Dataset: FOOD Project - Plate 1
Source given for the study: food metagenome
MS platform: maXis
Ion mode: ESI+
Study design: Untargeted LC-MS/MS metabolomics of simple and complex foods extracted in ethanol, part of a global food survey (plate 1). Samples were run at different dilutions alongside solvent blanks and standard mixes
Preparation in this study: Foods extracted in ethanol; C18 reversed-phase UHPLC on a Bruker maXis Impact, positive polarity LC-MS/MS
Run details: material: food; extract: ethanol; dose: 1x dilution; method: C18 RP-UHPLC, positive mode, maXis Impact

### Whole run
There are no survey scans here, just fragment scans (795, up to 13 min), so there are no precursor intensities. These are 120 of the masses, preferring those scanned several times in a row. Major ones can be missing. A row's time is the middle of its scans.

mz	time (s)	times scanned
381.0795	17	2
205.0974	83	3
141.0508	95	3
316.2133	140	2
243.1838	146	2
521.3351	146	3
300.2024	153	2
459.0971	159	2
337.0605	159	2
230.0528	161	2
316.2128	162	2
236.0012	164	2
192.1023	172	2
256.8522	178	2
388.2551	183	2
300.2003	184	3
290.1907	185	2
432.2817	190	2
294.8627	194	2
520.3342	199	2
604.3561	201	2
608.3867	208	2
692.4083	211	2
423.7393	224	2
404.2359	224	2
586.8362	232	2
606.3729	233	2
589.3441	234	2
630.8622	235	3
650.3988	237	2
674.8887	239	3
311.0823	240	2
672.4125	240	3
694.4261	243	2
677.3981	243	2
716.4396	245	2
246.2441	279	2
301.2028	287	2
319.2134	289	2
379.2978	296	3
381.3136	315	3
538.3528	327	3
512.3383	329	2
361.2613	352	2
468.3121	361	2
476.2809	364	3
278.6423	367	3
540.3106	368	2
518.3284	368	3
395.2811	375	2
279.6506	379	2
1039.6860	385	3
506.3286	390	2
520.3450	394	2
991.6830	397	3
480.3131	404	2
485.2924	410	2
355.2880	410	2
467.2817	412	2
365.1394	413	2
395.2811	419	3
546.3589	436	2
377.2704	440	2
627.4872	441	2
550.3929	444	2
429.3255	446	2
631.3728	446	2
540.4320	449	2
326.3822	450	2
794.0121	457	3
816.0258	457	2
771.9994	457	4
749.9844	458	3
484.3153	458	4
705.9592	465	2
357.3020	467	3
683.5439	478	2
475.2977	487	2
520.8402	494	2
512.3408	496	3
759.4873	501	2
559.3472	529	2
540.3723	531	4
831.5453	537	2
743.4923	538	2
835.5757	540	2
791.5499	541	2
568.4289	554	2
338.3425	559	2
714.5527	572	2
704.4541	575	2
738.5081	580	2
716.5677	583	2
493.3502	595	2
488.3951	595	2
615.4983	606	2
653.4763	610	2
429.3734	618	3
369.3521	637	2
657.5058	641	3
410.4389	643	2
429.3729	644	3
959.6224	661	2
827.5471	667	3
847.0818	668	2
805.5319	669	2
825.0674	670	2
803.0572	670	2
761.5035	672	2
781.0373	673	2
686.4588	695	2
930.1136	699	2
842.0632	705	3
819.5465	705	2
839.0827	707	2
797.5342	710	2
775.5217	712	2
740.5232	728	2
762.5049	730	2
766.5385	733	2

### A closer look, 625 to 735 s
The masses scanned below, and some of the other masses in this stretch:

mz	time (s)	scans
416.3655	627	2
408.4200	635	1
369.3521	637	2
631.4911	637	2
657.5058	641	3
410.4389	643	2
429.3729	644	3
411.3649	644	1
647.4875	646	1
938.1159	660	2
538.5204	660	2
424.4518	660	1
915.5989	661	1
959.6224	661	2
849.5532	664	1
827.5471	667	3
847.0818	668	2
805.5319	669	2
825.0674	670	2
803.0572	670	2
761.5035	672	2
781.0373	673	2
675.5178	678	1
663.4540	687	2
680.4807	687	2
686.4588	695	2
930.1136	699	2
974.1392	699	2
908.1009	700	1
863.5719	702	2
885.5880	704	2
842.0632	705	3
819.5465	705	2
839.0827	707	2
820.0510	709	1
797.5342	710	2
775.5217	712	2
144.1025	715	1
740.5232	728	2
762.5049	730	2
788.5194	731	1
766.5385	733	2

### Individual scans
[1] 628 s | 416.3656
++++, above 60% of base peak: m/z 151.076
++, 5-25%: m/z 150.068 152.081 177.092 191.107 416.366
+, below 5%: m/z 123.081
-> Formula candidates: C26H46N3O+, score 0.64. If right, neutral C26H45N3O, [M+H]+.

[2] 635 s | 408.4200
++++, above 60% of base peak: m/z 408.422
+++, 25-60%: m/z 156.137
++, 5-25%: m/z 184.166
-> Likely formula C27H53NO ([M+H]+, ion C27H54NO+). This scan alone may not settle the call. Confidence 0.76.
Peaks: 408.422 C27H54NO+ (precursor); 156.137 C9H18NO+

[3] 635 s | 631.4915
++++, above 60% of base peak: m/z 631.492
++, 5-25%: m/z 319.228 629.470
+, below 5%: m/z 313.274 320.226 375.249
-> Composition C37H68NaO6+; not identified further. Confidence 0.99. Class: Glycerolipids.
Peaks: 631.492 C37H68NaO6+ (precursor); 375.249 C21H36NaO4+; 313.274 C19H37O3+

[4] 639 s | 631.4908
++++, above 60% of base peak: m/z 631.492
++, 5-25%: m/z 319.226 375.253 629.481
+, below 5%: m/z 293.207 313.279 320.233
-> Likely formula C37H68O6 ([M+Na]+, ion C37H68NaO6+). Confidence 0.96.
Peaks: 631.492 C37H68NaO6+ (precursor); 375.253 C21H36NaO4+; 293.207 C16H30NaO3+

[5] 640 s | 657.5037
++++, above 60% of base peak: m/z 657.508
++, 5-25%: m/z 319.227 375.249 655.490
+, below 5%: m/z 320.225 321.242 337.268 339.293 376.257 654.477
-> Ion formula probably C39H70NaO6+.

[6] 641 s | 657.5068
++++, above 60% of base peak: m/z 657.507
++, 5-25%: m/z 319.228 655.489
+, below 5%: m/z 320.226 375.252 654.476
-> Ion formula probably C39H70NaO6+. This scan alone may not settle the call.

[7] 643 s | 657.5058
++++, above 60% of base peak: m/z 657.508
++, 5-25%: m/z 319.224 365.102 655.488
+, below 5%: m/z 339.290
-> Ion formula probably C39H70NaO6+.
Peaks: 657.508 C39H70NaO6+ (precursor); 319.224 C18H32NaO3+

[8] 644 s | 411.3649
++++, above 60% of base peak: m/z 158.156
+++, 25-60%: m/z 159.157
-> Composition C29H47O+; not identified further. This ion alone may not settle the call.

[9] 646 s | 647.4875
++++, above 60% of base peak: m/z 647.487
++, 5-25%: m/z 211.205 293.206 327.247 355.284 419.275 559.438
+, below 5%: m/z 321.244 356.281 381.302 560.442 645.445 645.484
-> Ion formula probably C37H68NaO7+. This scan alone may not settle the call. Confidence 0.75.
Peaks: 419.275 C23H40NaO5+; 211.205 C14H27O+

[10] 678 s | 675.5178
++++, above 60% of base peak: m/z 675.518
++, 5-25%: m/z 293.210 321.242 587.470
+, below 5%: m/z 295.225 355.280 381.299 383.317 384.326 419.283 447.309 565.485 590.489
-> Ion formula probably C39H72NaO7+.
Peaks: 675.518 C39H72NaO7+ (precursor); 447.309 C25H44NaO5+; 419.283 C23H40NaO5+; 295.225 C16H32NaO3+

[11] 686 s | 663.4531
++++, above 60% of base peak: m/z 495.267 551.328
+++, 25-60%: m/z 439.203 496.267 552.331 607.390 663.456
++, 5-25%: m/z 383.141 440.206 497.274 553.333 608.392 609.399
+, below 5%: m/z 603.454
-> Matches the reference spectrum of Tris(2,4-di-tert-butylphenyl)phosphate. Formula C42H63O4P, ion [M+H]+, structure CC(C)(C)c1cc(C(C)(C)C)ccc1OP(=O)(Oc1ccc(C(C)(C)C)cc1C(C)(C)C)Oc1ccc(C(C)(C)C)cc1C(C)(C)C.
Peaks: 663.456 C42H64O4P+ (precursor); 607.390 C38H56O4P+; 551.328 C34H48O4P+; 495.267 C30H40O4P+; 439.203 C26H32O4P+; 383.141 C22H24O4P+

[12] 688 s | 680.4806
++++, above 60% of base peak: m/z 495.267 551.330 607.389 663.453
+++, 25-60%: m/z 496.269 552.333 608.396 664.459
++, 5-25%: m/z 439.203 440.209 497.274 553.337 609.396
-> Elutes with scan 11, and together they fit one molecule, C42H63O4P, as [M+H]+ there and [M+NH4]+ here. [M+NH4]+ of C42H63O4P, probably Tris(2,4-di-tert-butylphenyl)phosphate, CC(C)(C)c1ccc(OP(=O)(Oc2ccc(C(C)(C)C)cc2C(C)(C)C)Oc2ccc(C(C)(C)C)cc2C(C)(C)C)c(C(C)(C)C)c1. Confidence 0.80.
Peaks: 663.453 C42H64O4P+; 607.389 C38H56O4P+; 551.330 C34H48O4P+; 495.267 C30H40O4P+; 439.203 C26H32O4P+
Candidates for C42H63O4P [M+NH4]+, with the chance of each: Tris(2,4-di-tert-butylphenyl)phosphate, CC(C)(C)c1ccc(OP(=O)(Oc2ccc(C(C)(C)C)cc2C(C)(C)C)Oc2ccc(C(C)(C)C)cc2C(C)(C)C)c(C(C)(C)C)c1 (0.80); not listed (0.20)

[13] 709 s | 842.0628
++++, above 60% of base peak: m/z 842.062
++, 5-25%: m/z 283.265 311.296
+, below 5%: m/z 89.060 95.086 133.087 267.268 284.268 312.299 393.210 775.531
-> Small ions: 95.086 C7H11+, 89.060 C4H9O2+.

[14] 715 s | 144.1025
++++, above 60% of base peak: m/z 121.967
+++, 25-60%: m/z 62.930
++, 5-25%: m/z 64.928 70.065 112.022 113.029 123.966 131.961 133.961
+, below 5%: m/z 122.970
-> Reads as inorganic or metal-containing ion. Confidence 0.80.

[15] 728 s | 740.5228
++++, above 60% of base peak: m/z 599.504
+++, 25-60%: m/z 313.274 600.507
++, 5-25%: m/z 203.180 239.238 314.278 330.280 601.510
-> Level 3: PE 36:4 | C41H74NO8P | [M+H]+. Only the total of carbons and double bonds is known.
Peaks: 599.504 C39H67O4+; 330.280 C22H36NO+; 313.274 C19H37O3+; 239.238 C16H31O+; 203.180 C15H23+

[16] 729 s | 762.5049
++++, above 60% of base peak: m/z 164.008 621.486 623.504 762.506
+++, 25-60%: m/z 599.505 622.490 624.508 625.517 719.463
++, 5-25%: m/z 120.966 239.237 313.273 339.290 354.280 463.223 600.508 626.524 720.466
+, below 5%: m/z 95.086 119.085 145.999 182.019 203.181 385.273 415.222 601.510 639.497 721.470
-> Appears at about the same time as scan 15, and the two masses fit one molecule, C41H74NO8P, as [M+H]+ there and [M+Na]+ here. So this ion is probably C41H74NNaO8P+.
Peaks: 762.506 C41H74NNaO8P+ (precursor); 719.463 C39H69NaO8P+; 621.486 C39H66NaO4+; 463.223 C23H37NaO6P+; 313.273 C19H37O3+; 239.237 C16H31O+; 164.008 C2H8NNaO4P+; 145.999 C2H6NNaO3P+; 95.086 C7H11+

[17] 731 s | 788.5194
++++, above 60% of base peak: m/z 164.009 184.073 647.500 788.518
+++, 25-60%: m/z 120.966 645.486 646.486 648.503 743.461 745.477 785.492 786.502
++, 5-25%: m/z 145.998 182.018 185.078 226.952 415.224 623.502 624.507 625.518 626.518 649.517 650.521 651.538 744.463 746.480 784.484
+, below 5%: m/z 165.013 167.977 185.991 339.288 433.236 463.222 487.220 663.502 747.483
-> Ion formula probably C43H76NNaO8P+. Confidence 0.87.
Peaks: 788.518 C43H76NNaO8P+ (precursor); 745.477 C41H71NaO8P+; 743.461 C41H69NaO8P+; 651.538 C41H72NaO4+; 182.018 C2H10NNaO5P+; 164.009 C2H8NNaO4P+; 145.998 C2H6NNaO3P+

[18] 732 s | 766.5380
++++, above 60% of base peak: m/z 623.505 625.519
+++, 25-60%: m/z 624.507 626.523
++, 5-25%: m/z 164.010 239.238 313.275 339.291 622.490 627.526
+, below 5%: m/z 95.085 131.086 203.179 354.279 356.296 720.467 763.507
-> PE 38:5, C43H76NO8P, [M+H]+; phosphatidylethanolamine by its class-specific fragments.
Peaks: 339.291 C21H39O3+; 313.275 C19H37O3+; 239.238 C16H31O+; 95.085 C7H11+

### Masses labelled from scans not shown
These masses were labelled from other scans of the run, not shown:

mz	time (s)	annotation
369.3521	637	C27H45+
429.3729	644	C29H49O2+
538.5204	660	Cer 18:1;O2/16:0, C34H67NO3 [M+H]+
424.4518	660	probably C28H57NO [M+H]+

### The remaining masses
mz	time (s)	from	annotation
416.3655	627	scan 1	unknown
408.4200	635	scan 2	probably C27H53NO [M+H]+
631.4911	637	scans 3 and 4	probably C37H68O6 [M+Na]+
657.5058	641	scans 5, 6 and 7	tentatively C39H70NaO6+
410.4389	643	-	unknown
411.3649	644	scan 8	probably C29H47O+
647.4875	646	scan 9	tentatively C37H68NaO7+
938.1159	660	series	probably a PEG-type polymer or detergent, one of a series 44.026 Da apart in neutral mass
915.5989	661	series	probably a PEG-type polymer or detergent, one of a series 44.026 Da apart in neutral mass
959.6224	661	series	probably a PEG-type polymer or detergent, one of a series 44.026 Da apart in neutral mass
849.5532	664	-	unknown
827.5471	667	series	probably a PEG-type polymer or detergent, one of a series 44.026 Da apart in neutral mass
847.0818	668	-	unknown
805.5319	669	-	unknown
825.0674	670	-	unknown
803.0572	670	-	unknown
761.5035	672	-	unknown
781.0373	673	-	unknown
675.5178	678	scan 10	tentatively C39H72NaO7+
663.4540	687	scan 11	putatively Tris(2,4-di-tert-butylphenyl)phosphate, C42H63O4P [M+H]+, usually a lab contaminant
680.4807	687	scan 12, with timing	probably [M+NH4]+ of the molecule that gives 663.4540 (putatively Tris(2,4-di-tert-butylphenyl)phosphate), usually a lab contaminant
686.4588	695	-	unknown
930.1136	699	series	probably a PEG-type polymer or detergent, one of a series 44.026 Da apart in neutral mass
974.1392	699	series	probably a PEG-type polymer or detergent, one of a series 44.026 Da apart in neutral mass
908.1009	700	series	probably a PEG-type polymer or detergent, one of a series 44.026 Da apart in neutral mass
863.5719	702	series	probably a PEG-type polymer or detergent, one of a series 44.026 Da apart in neutral mass
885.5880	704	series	probably a PEG-type polymer or detergent, one of a series 44.026 Da apart in neutral mass
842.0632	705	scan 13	unknown
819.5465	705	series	probably a PEG-type polymer or detergent, one of a series 44.026 Da apart in neutral mass
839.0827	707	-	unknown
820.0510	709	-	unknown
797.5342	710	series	probably a PEG-type polymer or detergent, one of a series 44.026 Da apart in neutral mass
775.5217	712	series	probably a PEG-type polymer or detergent, one of a series 44.026 Da apart in neutral mass
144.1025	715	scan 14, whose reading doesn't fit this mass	unknown
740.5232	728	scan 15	PE 36:4, C41H74NO8P [M+H]+
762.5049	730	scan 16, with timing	probably [M+Na]+ of the molecule that gives 740.5232 (PE 36:4)
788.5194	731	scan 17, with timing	probably [M+Na]+ of the molecule that gives 766.5385 (PE 38:5)
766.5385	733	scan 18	PE 38:5, C43H76NO8P [M+H]+

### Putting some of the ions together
- At 687 s, 2 masses probably come from one molecule, putatively Tris(2,4-di-tert-butylphenyl)phosphate (C42H63O4P), usually a lab contaminant: 663.4540 [M+H]+ and 680.4807 [M+NH4]+.
- At 728 s, 2 masses probably come from one molecule, PE 36:4 (C41H74NO8P): 740.5232 [M+H]+ and 762.5049 [M+Na]+.
- At 733 s, 2 masses probably come from one molecule, PE 38:5 (C43H76NO8P): 766.5385 [M+H]+ and 788.5194 [M+Na]+.